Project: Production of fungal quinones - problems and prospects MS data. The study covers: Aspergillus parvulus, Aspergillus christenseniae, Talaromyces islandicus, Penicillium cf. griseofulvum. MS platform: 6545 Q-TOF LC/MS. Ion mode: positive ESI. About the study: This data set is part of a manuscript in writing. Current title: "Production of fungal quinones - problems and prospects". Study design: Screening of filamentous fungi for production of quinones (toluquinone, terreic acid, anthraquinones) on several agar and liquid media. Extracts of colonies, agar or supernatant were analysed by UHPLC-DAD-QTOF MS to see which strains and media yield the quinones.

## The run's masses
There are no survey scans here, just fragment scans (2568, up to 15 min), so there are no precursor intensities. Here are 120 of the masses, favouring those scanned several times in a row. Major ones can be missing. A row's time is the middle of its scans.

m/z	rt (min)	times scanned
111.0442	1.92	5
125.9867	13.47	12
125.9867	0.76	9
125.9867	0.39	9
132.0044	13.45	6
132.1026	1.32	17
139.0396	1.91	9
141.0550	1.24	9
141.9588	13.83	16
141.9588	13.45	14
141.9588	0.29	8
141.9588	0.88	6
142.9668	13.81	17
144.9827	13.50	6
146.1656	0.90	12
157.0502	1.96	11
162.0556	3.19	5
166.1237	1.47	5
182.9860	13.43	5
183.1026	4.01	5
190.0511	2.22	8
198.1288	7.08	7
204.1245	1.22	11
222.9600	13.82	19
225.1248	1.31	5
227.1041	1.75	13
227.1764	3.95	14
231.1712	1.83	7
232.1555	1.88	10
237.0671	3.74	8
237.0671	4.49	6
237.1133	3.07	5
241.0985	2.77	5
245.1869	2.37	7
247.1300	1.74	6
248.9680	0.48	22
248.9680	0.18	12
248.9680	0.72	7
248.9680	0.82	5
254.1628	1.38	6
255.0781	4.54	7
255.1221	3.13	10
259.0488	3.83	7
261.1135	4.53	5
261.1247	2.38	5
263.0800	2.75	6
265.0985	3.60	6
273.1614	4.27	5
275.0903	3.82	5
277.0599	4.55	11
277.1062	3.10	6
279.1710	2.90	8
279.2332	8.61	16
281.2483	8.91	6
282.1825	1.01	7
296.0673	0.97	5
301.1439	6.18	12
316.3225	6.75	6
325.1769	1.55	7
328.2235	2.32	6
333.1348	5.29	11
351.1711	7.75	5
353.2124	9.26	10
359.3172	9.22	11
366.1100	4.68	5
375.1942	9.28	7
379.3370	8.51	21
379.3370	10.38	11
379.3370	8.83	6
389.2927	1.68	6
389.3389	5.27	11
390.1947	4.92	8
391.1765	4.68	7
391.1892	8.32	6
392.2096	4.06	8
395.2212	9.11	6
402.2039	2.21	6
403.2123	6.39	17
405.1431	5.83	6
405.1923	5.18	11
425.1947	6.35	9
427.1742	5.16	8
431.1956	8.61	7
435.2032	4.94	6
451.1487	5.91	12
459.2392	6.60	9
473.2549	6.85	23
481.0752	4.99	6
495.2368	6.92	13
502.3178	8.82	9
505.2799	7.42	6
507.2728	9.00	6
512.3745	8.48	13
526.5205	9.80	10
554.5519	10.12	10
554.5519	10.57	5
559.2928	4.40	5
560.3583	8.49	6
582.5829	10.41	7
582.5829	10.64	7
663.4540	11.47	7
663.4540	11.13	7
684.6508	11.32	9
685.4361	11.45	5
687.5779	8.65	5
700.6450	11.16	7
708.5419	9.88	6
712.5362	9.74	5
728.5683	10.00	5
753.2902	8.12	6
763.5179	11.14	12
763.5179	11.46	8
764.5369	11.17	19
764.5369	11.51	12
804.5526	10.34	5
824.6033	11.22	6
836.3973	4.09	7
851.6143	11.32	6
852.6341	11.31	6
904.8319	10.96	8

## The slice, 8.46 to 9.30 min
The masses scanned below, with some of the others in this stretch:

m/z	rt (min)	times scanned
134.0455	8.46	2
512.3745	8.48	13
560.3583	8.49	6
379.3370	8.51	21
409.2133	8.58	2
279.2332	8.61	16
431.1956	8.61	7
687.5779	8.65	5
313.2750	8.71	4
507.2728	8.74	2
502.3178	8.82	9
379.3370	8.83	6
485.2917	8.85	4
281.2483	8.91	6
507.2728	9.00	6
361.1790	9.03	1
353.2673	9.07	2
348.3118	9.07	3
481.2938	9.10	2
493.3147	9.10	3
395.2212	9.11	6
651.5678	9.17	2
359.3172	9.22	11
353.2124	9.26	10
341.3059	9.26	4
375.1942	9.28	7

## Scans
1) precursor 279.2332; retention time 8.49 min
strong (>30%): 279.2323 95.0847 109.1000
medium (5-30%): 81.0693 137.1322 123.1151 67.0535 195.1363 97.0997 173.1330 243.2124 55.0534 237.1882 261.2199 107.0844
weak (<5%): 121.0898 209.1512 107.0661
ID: The ion is C18H31O2+. Confidence 1.00.
Peak assignments: 55.0534 = C4H7+ | 67.0535 = C5H7+ | 81.0693 = C6H9+ | 95.0847 = C7H11+ | 97.0997 = C7H13+ | 107.0844 = C8H11+ | 109.1000 = C8H13+ | 137.1322 = C10H17+ | 195.1363 = C12H19O2+ | 261.2199 = C18H29O+ | 279.2323 = C18H31O2+ precursor

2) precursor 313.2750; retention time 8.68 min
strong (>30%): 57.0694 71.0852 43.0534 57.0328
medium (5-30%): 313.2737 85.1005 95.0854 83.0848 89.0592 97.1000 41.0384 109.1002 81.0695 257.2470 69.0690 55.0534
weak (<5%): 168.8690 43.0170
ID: The ion is C19H37O3+. Confidence 1.00.
Peak assignments: 41.0384 = C3H5+ | 43.0170 = C2H3O+ | 43.0534 = C3H7+ | 55.0534 = C4H7+ | 57.0328 = C3H5O+ | 57.0694 = C4H9+ | 69.0690 = C5H9+ | 71.0852 = C5H11+ | 81.0695 = C6H9+ | 83.0848 = C6H11+ | 85.1005 = C6H13+ | 95.0854 = C7H11+ | 97.1000 = C7H13+ | 109.1002 = C8H13+ | 257.2470 = C16H33O2+ | 313.2737 = C19H37O3+ precursor

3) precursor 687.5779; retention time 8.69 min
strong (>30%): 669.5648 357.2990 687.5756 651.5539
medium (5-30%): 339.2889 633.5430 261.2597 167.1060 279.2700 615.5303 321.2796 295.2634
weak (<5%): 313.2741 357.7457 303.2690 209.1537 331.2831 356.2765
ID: C40H79O8+ fits the precursor's mass; [M+H]+ of C40H78O8. Structure not assigned.
Peak assignments: 167.1060 = C10H15O2+ | 295.2634 = C19H35O2+ | 313.2741 = C19H37O3+ | 321.2796 = C21H37O2+ | 339.2889 = C21H39O3+ | 357.2990 = C21H41O4+ | 615.5303 = C40H71O4+ | 633.5430 = C40H73O5+ | 651.5539 = C40H75O6+ | 669.5648 = C40H77O7+ | 687.5756 = C40H79O8+ precursor

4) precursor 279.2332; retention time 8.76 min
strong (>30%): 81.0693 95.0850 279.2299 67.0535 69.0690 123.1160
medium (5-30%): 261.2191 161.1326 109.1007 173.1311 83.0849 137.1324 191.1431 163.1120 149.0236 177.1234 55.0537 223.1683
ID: The ion is C18H31O2+. Confidence 1.00.
Peak assignments: 55.0537 = C4H7+ | 67.0535 = C5H7+ | 69.0690 = C5H9+ | 81.0693 = C6H9+ | 83.0849 = C6H11+ | 95.0850 = C7H11+ | 109.1007 = C8H13+ | 123.1160 = C9H15+ | 137.1324 = C10H17+ | 161.1326 = C12H17+ | 163.1120 = C11H15O+ | 191.1431 = C13H19O+ | 223.1683 = C14H23O2+ | 261.2191 = C18H29O+ | 279.2299 = C18H31O2+ precursor

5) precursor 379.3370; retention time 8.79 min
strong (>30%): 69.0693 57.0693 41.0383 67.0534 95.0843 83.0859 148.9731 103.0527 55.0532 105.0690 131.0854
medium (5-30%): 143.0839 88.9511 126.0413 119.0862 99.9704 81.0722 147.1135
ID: Ion formula probably C28H43+. This scan alone may not settle the call. Confidence 0.83.
Chance of each structure: 19% Ergosterol, CC(C)C(C)C=CC(C)C1CCC2C3=CC=C4CC(O)CCC4(C)C3CCC21C as [M+H-H2O]+ | 5% Vitamin D2, C=C1CCC(O)CC1=CC=C1CCCC2(C)C1CCC2C(C)C=CC(C)C(C)C as [M+H-H2O]+ | 3% CC(C)C(C)C=CC(C)C1CCC2C3CC=C4CC(O)CCC4(CO)C3CCC12C as [M+H-2H2O]+ | 73% other
Peak assignments: 41.0383 = C3H5+ | 55.0532 = C4H7+ | 57.0693 = C4H9+ | 67.0534 = C5H7+ | 69.0693 = C5H9+ | 83.0859 = C6H11+ | 95.0843 = C7H11+ | 103.0527 = C8H7+ | 105.0690 = C8H9+ | 119.0862 = C9H11+ | 131.0854 = C10H11+ | 143.0839 = C11H11+

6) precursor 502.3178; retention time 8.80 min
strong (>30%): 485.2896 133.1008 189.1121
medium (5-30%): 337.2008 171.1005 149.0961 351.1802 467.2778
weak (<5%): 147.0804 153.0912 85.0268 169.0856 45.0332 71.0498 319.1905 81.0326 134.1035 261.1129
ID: Tentatively CCCc1ccc(C2OC(C(O)CO)C3OC(c4ccc(CCC)cc4)OC(CCC)C3O2)cc1 (C29H40O6, [M+NH4]+). Confidence 0.61.
Chance of each structure for C29H40O6 [M+NH4]+: 61% CCCc1ccc(C2OC(C(O)CO)C3OC(c4ccc(CCC)cc4)OC(CCC)C3O2)cc1 | 39% other
Peak assignments: 133.1008 = C10H13+ | 147.0804 = C10H11O+ | 149.0961 = C10H13O+ | 153.0912 = C9H13O2+ | 171.1005 = C9H15O3+ | 189.1121 = C9H17O4+ | 337.2008 = C19H29O5+ | 351.1802 = C19H27O6+ | 467.2778 = C29H39O5+ | 485.2896 = C29H41O6+

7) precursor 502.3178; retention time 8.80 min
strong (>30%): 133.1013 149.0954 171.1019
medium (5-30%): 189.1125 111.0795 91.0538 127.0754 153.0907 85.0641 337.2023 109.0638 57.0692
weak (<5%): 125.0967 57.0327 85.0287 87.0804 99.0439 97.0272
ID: Likely CCCc1ccc(C2OC(C(O)CO)C3OC(c4ccc(CCC)cc4)OC(CCC)C3O2)cc1 (C29H40O6, [M+NH4]+). Confidence 0.80.
Chance of each structure for C29H40O6 [M+NH4]+: 80% CCCc1ccc(C2OC(C(O)CO)C3OC(c4ccc(CCC)cc4)OC(CCC)C3O2)cc1 | 20% other
Peak assignments: 57.0327 = C3H5O+ | 57.0692 = C4H9+ | 85.0641 = C5H9O+ | 91.0538 = C7H7+ benzyl/tropylium | 109.0638 = C7H9O+ | 111.0795 = C7H11O+ | 125.0967 = C8H13O+ | 127.0754 = C7H11O2+ | 133.1013 = C10H13+ | 149.0954 = C10H13O+ | 153.0907 = C9H13O2+ | 171.1019 = C9H15O3+ | 189.1125 = C9H17O4+

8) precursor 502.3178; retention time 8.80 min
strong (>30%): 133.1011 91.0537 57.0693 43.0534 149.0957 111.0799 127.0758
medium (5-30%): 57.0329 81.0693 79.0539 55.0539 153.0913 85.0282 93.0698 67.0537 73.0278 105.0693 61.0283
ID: Tentatively CCCc1ccc(C2OC(C(O)CO)C3OC(c4ccc(CCC)cc4)OC(CCC)C3O2)cc1 (C29H40O6, [M+NH4]+). Confidence 0.68.
Chance of each structure for C29H40O6 [M+NH4]+: 68% CCCc1ccc(C2OC(C(O)CO)C3OC(c4ccc(CCC)cc4)OC(CCC)C3O2)cc1 | 32% other
Peak assignments: 43.0534 = C3H7+ | 55.0539 = C4H7+ | 57.0329 = C3H5O+ | 57.0693 = C4H9+ | 61.0283 = C2H5O2+ | 67.0537 = C5H7+ | 73.0278 = C3H5O2+ | 79.0539 = C6H7+ | 81.0693 = C6H9+ | 85.0282 = C4H5O2+ | 91.0537 = C7H7+ | 93.0698 = C7H9+ | 105.0693 = C8H9+ | 111.0799 = C7H11O+ | 127.0758 = C7H11O2+ | 133.1011 = C10H13+ | 149.0957 = C10H13O+ | 153.0913 = C9H13O2+

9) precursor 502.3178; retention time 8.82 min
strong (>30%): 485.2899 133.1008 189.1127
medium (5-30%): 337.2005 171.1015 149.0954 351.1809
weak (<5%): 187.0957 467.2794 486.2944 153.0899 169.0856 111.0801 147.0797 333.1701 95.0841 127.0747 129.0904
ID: Tentatively CCCc1ccc(C2OC(C(O)CO)C3OC(c4ccc(CCC)cc4)OC(CCC)C3O2)cc1 (C29H40O6, [M+NH4]+). Confidence 0.61.
Chance of each structure for C29H40O6 [M+NH4]+: 61% CCCc1ccc(C2OC(C(O)CO)C3OC(c4ccc(CCC)cc4)OC(CCC)C3O2)cc1 | 39% other
Peak assignments: 133.1008 = C10H13+ | 149.0954 = C10H13O+ | 171.1015 = C9H15O3+ | 189.1127 = C9H17O4+ | 337.2005 = C19H29O5+ | 351.1809 = C19H27O6+ | 485.2899 = C29H41O6+

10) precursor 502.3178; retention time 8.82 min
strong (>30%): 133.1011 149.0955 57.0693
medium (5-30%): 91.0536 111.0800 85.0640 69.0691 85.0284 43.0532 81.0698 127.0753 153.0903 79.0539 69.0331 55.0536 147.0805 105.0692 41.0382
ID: Tentatively CCCc1ccc(C2OC(C(O)CO)C3OC(c4ccc(CCC)cc4)OC(CCC)C3O2)cc1 (C29H40O6, [M+NH4]+). Confidence 0.69.
Chance of each structure for C29H40O6 [M+NH4]+: 69% CCCc1ccc(C2OC(C(O)CO)C3OC(c4ccc(CCC)cc4)OC(CCC)C3O2)cc1 | 31% other
Peak assignments: 41.0382 = C3H5+ | 43.0532 = C3H7+ | 55.0536 = C4H7+ | 57.0693 = C4H9+ | 69.0331 = C4H5O+ | 69.0691 = C5H9+ | 79.0539 = C6H7+ | 81.0698 = C6H9+ | 85.0284 = C4H5O2+ | 85.0640 = C5H9O+ | 91.0536 = C7H7+ | 105.0692 = C8H9+ | 111.0800 = C7H11O+ | 127.0753 = C7H11O2+ | 133.1011 = C10H13+ | 147.0805 = C10H11O+ | 149.0955 = C10H13O+ | 153.0903 = C9H13O2+

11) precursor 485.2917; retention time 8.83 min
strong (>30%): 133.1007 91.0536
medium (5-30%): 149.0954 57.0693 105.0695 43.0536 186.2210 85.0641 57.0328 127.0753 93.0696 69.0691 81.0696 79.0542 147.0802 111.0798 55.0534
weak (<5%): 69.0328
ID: Appears at about the same time as scan 7, and the two masses fit one molecule, C29H40O6, as [M+NH4]+ there and [M+H]+ here. Likely CCCc1ccc(C2OC(C(O)CO)C3OC(c4ccc(CCC)cc4)OC(CCC)C3O2)cc1 or a close isomer (C29H40O6, [M+H]+). Confidence 0.86.
Chance of each structure for C29H40O6 [M+H]+: 48% CCCc1ccc(C2OC(C(O)CO)C3OC(c4ccc(CCC)cc4)OC(CCC)C3O2)cc1 | 3% CCCCC1OC(c2ccc(CCC)cc2)OC2C(C(O)CO)OC(c3ccc(CC)cc3)OC12 (in silico) | 49% other
Peak assignments: 43.0536 = C3H7+ | 55.0534 = C4H7+ | 57.0328 = C3H5O+ | 57.0693 = C4H9+ | 69.0328 = C4H5O+ | 69.0691 = C5H9+ | 79.0542 = C6H7+ | 81.0696 = C6H9+ | 85.0641 = C5H9O+ | 91.0536 = C7H7+ | 93.0696 = C7H9+ | 105.0695 = C8H9+ | 111.0798 = C7H11O+ | 127.0753 = C7H11O2+ | 133.1007 = C10H13+ | 147.0802 = C10H11O+ | 149.0954 = C10H13O+

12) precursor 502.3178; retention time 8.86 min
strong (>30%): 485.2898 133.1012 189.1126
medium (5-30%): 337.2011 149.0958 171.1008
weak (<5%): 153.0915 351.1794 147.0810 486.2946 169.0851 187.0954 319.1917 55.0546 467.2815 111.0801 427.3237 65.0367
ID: Tentatively CCCc1ccc(C2OC(C(O)CO)C3OC(c4ccc(CCC)cc4)OC(CCC)C3O2)cc1 (C29H40O6, [M+NH4]+). Confidence 0.61.
Chance of each structure for C29H40O6 [M+NH4]+: 61% CCCc1ccc(C2OC(C(O)CO)C3OC(c4ccc(CCC)cc4)OC(CCC)C3O2)cc1 | 39% other
Peak assignments: 133.1012 = C10H13+ | 149.0958 = C10H13O+ | 171.1008 = C9H15O3+ | 189.1126 = C9H17O4+ | 337.2011 = C19H29O5+ | 485.2898 = C29H41O6+

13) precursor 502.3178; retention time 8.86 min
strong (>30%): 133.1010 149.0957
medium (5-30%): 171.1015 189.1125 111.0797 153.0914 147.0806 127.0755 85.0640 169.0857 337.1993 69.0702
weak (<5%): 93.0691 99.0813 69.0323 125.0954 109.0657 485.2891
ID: Likely CCCc1ccc(C2OC(C(O)CO)C3OC(c4ccc(CCC)cc4)OC(CCC)C3O2)cc1 (C29H40O6, [M+NH4]+). Confidence 0.79. Likely class: Benzene and substituted derivatives.
Chance of each structure for C29H40O6 [M+NH4]+: 79% CCCc1ccc(C2OC(C(O)CO)C3OC(c4ccc(CCC)cc4)OC(CCC)C3O2)cc1 | 21% other
Peak assignments: 69.0702 = C5H9+ | 85.0640 = C5H9O+ | 93.0691 = C7H9+ | 111.0797 = C7H11O+ | 127.0755 = C7H11O2+ | 133.1010 = C10H13+ | 147.0806 = C10H11O+ | 149.0957 = C10H13O+ | 153.0914 = C9H13O2+ | 169.0857 = C9H13O3+ | 171.1015 = C9H15O3+ | 189.1125 = C9H17O4+ | 337.1993 = C19H29O5+

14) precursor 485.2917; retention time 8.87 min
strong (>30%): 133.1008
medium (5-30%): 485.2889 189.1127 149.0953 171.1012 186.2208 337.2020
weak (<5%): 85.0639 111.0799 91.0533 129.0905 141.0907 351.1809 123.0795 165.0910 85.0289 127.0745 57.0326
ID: Elutes with scan 7, and together they fit one molecule, C29H40O6, as [M+NH4]+ there and [M+H]+ here. Likely CCCc1ccc(C2OC(C(O)CO)C3OC(c4ccc(CCC)cc4)OC(CCC)C3O2)cc1 (C29H40O6, [M+H]+). Confidence 0.71. Likely class: Benzene and substituted derivatives.
Chance of each structure for C29H40O6 [M+H]+: 71% CCCc1ccc(C2OC(C(O)CO)C3OC(c4ccc(CCC)cc4)OC(CCC)C3O2)cc1 | 29% other
Peak assignments: 85.0639 = C5H9O+ | 133.1008 = C10H13+ | 149.0953 = C10H13O+ | 171.1012 = C9H15O3+ | 189.1127 = C9H17O4+ | 337.2020 = C19H29O5+ | 485.2889 = C29H41O6+ precursor

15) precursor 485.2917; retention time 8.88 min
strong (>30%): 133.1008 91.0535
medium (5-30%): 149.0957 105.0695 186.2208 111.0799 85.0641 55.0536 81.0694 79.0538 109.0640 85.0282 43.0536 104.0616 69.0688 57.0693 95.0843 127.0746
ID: Comes out with scan 7, and the two masses fit one molecule, C29H40O6, as [M+NH4]+ there and [M+H]+ here. Likely CCCc1ccc(C2OC(C(O)CO)C3OC(c4ccc(CCC)cc4)OC(CCC)C3O2)cc1 (C29H40O6, [M+H]+). Confidence 0.81.
Chance of each structure for C29H40O6 [M+H]+: 81% CCCc1ccc(C2OC(C(O)CO)C3OC(c4ccc(CCC)cc4)OC(CCC)C3O2)cc1 | 19% other
Peak assignments: 43.0536 = C3H7+ | 55.0536 = C4H7+ | 57.0693 = C4H9+ | 69.0688 = C5H9+ | 79.0538 = C6H7+ | 81.0694 = C6H9+ | 85.0282 = C4H5O2+ | 85.0641 = C5H9O+ | 91.0535 = C7H7+ benzyl/tropylium | 95.0843 = C7H11+ | 105.0695 = C8H9+ | 109.0640 = C7H9O+ | 111.0799 = C7H11O+ | 127.0746 = C7H11O2+ | 133.1008 = C10H13+ | 149.0957 = C10H13O+

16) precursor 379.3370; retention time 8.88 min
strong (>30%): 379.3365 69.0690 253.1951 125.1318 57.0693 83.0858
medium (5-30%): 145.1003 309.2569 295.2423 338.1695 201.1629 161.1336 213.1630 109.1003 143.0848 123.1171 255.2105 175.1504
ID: Tentatively Ergosterol, CC(C)C(C)C=CC(C)C1CCC2C3=CC=C4CC(O)CCC4(C)C3CCC21C (C28H44O, [M+H-H2O]+). Confidence 0.68.
Chance of each structure for C28H44O [M+H-H2O]+: 68% Ergosterol, CC(C)C(C)C=CC(C)C1CCC2C3=CC=C4CC(O)CCC4(C)C3CCC21C | 32% other
Peak assignments: 57.0693 = C4H9+ | 69.0690 = C5H9+ | 83.0858 = C6H11+ | 109.1003 = C8H13+ | 123.1171 = C9H15+ | 125.1318 = C9H17+ | 143.0848 = C11H11+ | 145.1003 = C11H13+ | 201.1629 = C15H21+ | 213.1630 = C16H21+ | 253.1951 = C19H25+ | 255.2105 = C19H27+ | 295.2423 = C22H31+ | 309.2569 = C23H33+ | 379.3365 = C28H43+ precursor

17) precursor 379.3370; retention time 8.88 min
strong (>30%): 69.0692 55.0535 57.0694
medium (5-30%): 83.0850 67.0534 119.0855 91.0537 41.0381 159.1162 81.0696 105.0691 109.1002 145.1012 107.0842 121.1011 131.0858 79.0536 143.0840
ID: The ion is C28H43+. This scan alone may not settle the call. Confidence 0.98.
Chance of each structure: 23% Ergosterol, CC(C)C(C)C=CC(C)C1CCC2C3=CC=C4CC(O)CCC4(C)C3CCC21C as [M+H-H2O]+ | 7% CC(C)C(C)C=CC(C)C1CCC2C3C(O)C=C4CC(O)CCC4(C)C3CCC12C as [M+H-2H2O]+ | 4% CC1=C(C=CC2=CCCC3(C)C2CCC3C(C)C=CC(C)C(C)C)CC(O)CC1 as [M+H-H2O]+ | 3% ergosta-7,22-diene-3beta,6beta-diol, CC(C)C(C)C=CC(C)C1CCC2C3=CC(O)C4CC(O)CCC4(C)C3CCC21C as [M+H-2H2O]+ | 63% other
Peak assignments: 41.0381 = C3H5+ | 55.0535 = C4H7+ | 57.0694 = C4H9+ | 67.0534 = C5H7+ | 69.0692 = C5H9+ | 79.0536 = C6H7+ | 81.0696 = C6H9+ | 83.0850 = C6H11+ | 91.0537 = C7H7+ | 105.0691 = C8H9+ | 107.0842 = C8H11+ | 109.1002 = C8H13+ | 119.0855 = C9H11+ | 121.1011 = C9H13+ | 131.0858 = C10H11+ | 143.0840 = C11H11+ | 145.1012 = C11H13+ | 159.1162 = C12H15+

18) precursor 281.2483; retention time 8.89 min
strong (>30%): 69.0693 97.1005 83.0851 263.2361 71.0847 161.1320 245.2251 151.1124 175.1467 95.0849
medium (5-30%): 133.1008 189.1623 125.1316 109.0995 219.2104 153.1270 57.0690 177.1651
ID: The ion is C18H33O2+. Confidence 1.00.
Peak assignments: 57.0690 = C4H9+ | 69.0693 = C5H9+ | 71.0847 = C5H11+ | 83.0851 = C6H11+ | 95.0849 = C7H11+ | 97.1005 = C7H13+ | 125.1316 = C9H17+ | 133.1008 = C10H13+ | 151.1124 = C10H15O+ | 153.1270 = C10H17O+ | 219.2104 = C16H27+ | 245.2251 = C18H29+ | 263.2361 = C18H31O+

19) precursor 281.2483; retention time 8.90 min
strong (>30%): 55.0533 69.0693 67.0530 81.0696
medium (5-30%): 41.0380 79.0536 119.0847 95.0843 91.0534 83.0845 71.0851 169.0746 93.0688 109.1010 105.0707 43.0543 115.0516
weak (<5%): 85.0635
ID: Tentatively the lipid FA 18:2 (C18H32O2, [M+H]+). Confidence 0.53.
Peak assignments: 41.0380 = C3H5+ | 43.0543 = C3H7+ | 55.0533 = C4H7+ | 67.0530 = C5H7+ | 69.0693 = C5H9+ | 71.0851 = C5H11+ | 79.0536 = C6H7+ | 81.0696 = C6H9+ | 83.0845 = C6H11+ | 85.0635 = C5H9O+ | 91.0534 = C7H7+ | 93.0688 = C7H9+ | 95.0843 = C7H11+ | 105.0707 = C8H9+ | 109.1010 = C8H13+ | 119.0847 = C9H11+

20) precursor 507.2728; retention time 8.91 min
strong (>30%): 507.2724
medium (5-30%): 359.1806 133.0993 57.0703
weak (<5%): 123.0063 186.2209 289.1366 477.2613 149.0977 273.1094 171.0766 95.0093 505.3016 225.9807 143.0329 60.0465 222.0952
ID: Likely CCCc1ccc(C2OC(C(O)CO)C3OC(c4ccc(CCC)cc4)OC(CCC)C3O2)cc1 (C29H40O6, [M+Na]+). Confidence 0.71.
Chance of each structure for C29H40O6 [M+Na]+: 71% CCCc1ccc(C2OC(C(O)CO)C3OC(c4ccc(CCC)cc4)OC(CCC)C3O2)cc1 | 29% other
Peak assignments: 57.0703 = C4H9+ | 95.0093 = C3H4NaO2+ | 143.0329 = C6H7O4+ | 171.0766 = C10H12NaO+ | 359.1806 = C19H28NaO5+ | 477.2613 = C28H38NaO5+ | 507.2724 = C29H40NaO6+ precursor

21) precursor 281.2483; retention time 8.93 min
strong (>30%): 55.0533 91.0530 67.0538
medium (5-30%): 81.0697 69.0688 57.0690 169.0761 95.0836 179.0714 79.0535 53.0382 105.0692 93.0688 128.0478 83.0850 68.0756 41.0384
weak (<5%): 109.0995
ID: Tentatively the lipid FA 18:2 (C18H32O2, [M+H]+). Confidence 0.53.
Peak assignments: 41.0384 = C3H5+ | 53.0382 = C4H5+ | 55.0533 = C4H7+ | 57.0690 = C4H9+ | 67.0538 = C5H7+ | 69.0688 = C5H9+ | 79.0535 = C6H7+ | 81.0697 = C6H9+ | 83.0850 = C6H11+ | 91.0530 = C7H7+ | 93.0688 = C7H9+ | 105.0692 = C8H9+

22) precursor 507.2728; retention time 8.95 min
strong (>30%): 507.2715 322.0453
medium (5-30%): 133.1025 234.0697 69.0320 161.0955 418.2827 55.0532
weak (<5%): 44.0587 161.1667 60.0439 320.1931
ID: Ion formula probably C29H40NaO6+. This scan alone may not settle the call.

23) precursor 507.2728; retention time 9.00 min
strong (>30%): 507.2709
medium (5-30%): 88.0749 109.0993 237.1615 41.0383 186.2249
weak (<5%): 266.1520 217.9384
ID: Ion formula probably C29H40NaO6+. This scan alone may not settle the call. Confidence 0.69.
Peak assignments: 41.0383 = C3H5+ | 266.1520 = C15H22O4+• | 507.2709 = C29H40NaO6+ precursor

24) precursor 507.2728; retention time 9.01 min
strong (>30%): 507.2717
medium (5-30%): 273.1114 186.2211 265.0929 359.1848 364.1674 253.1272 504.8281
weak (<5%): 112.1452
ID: Ion formula probably C29H40NaO6+. This scan alone may not settle the call.

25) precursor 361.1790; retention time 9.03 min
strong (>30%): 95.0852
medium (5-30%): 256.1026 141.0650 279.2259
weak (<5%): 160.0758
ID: The ion is C22H26NaO3+. This ion alone may not settle the call. Confidence 0.97.
Peak assignments: 95.0852 = C7H11+

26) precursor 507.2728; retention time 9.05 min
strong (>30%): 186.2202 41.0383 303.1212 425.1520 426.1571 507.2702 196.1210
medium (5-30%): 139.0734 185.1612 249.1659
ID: The ion is C29H40NaO6+. This ion alone may not settle the call.

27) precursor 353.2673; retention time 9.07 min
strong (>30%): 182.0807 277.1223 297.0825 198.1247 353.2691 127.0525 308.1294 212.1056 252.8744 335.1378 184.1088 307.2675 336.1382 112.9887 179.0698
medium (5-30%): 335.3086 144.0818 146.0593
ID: Ion formula probably C19H38NaO4+. This ion alone may not settle the call.

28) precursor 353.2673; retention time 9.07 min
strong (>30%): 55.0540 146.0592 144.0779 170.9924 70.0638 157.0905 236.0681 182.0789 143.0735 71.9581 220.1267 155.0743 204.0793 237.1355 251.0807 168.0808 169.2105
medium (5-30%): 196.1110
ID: Fragments with one fitting formula: 70.0638 C4H8N+, 55.0540 C4H7+. No formula scored well. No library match.

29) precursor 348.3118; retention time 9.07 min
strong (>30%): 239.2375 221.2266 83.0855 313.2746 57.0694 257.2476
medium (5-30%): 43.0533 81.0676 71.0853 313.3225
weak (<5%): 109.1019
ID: Probably MG 16:0, C19H38O4, as [M+NH4]+. Confidence 0.72.
Peak assignments: 43.0533 = C3H7+ | 57.0694 = C4H9+ | 71.0853 = C5H11+ | 83.0855 = C6H11+ | 109.1019 = C8H13+ | 221.2266 = C16H29+ | 239.2375 = C16H31O+ | 257.2476 = C16H33O2+ | 313.2746 = C19H37O3+

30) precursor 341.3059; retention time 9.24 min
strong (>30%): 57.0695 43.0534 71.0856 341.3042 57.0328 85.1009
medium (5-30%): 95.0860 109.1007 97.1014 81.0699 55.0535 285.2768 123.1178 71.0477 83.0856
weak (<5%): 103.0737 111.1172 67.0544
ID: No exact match. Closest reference: MG 14:0 ([M+H-H2O]+ 285.2424), shifted by +56.0626 (+C4H8). 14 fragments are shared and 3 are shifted. That gives C21H41O3+. Likely change: C4H8 more (longer chain). The formula is firmer than the structure.
Peak assignments: 55.0535 = C4H7+ | 57.0328 = C3H5O+ | 57.0695 = C4H9+ | 67.0544 = C5H7+ | 71.0856 = C5H11+ | 81.0699 = C6H9+ | 83.0856 = C6H11+ | 85.1009 = C6H13+ | 95.0860 = C7H11+ | 97.1014 = C7H13+ | 109.1007 = C8H13+ | 111.1172 = C8H15+ | 285.2768 = C18H37O2+ | 341.3042 = C21H41O3+ precursor

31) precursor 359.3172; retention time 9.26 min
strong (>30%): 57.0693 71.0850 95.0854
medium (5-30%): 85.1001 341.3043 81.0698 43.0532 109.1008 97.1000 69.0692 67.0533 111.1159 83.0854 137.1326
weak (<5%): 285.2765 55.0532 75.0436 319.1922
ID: C21H42O4, seen as [M+H]+: MG 18:0.
Peak assignments: 55.0532 = C4H7+ | 57.0693 = C4H9+ | 67.0533 = C5H7+ | 69.0692 = C5H9+ | 71.0850 = C5H11+ | 75.0436 = C3H7O2+ | 81.0698 = C6H9+ | 83.0854 = C6H11+ | 85.1001 = C6H13+ | 95.0854 = C7H11+ | 97.1000 = C7H13+ | 109.1008 = C8H13+ | 111.1159 = C8H15+ | 137.1326 = C10H17+ | 341.3043 = C21H41O3+

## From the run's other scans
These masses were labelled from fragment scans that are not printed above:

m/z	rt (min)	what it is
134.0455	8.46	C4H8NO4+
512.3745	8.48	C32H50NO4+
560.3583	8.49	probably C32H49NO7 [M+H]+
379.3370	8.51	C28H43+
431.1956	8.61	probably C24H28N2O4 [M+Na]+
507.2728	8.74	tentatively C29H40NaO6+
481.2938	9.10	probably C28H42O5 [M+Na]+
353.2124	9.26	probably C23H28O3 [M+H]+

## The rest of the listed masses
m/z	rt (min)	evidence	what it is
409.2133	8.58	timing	probably [M+H]+ of the molecule that gives 431.1956 (C24H28N2O4)
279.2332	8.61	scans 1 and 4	C18H31O2+
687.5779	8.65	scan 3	probably C40H78O8 [M+H]+
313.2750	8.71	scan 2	C19H37O3+
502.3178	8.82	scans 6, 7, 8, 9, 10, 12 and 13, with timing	probably [M+NH4]+ of the molecule that gives 485.2917 (C29H40O6)
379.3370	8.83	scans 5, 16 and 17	tentatively Ergosterol, C28H44O [M+H-H2O]+
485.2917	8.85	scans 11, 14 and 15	likely CCCc1ccc(C2OC(C(O)CO)C3OC(c4ccc(CCC)cc4)OC(CCC)C3O2)cc1 or an isomer, C29H40O6 [M+H]+
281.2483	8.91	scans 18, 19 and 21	tentatively FA 18:2, C18H32O2 [M+H]+
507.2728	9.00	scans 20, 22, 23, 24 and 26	likely CCCc1ccc(C2OC(C(O)CO)C3OC(c4ccc(CCC)cc4)OC(CCC)C3O2)cc1, C29H40O6 [M+Na]+
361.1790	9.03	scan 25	probably C22H26NaO3+
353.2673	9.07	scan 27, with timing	probably [M+Na]+ of the molecule that gives 348.3118 (likely MG 16:0)
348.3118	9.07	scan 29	likely MG 16:0, C19H38O4 [M+NH4]+
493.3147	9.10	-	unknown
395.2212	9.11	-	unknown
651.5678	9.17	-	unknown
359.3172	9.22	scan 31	putatively MG 18:0, C21H42O4 [M+H]+
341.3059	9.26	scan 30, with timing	probably [M+H-H2O]+ of the molecule that gives 359.3172 (putatively MG 18:0)
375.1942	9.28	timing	probably [M+Na]+ of the molecule that gives 353.2124 (C23H28O3)

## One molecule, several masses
- At 8.61 min, 2 masses probably come from one molecule, C24H28N2O4: 431.1956 [M+Na]+ and 409.2133 [M+H]+.
- At 8.85 min, 2 masses probably come from one molecule, likely CCCc1ccc(C2OC(C(O)CO)C3OC(c4ccc(CCC)cc4)OC(CCC)C3O2)cc1 or an isomer (C29H40O6): 485.2917 [M+H]+ and 502.3178 [M+NH4]+.
- At 9.07 min, 2 masses probably come from one molecule, likely MG 16:0 (C19H38O4): 348.3118 [M+NH4]+ and 353.2673 [M+Na]+.
- At 9.22 min, 2 masses probably come from one molecule, putatively MG 18:0 (C21H42O4): 359.3172 [M+H]+ and 341.3059 [M+H-H2O]+.
- At 9.26 min, 2 masses probably come from one molecule, C23H28O3: 353.2124 [M+H]+ and 375.1942 [M+Na]+.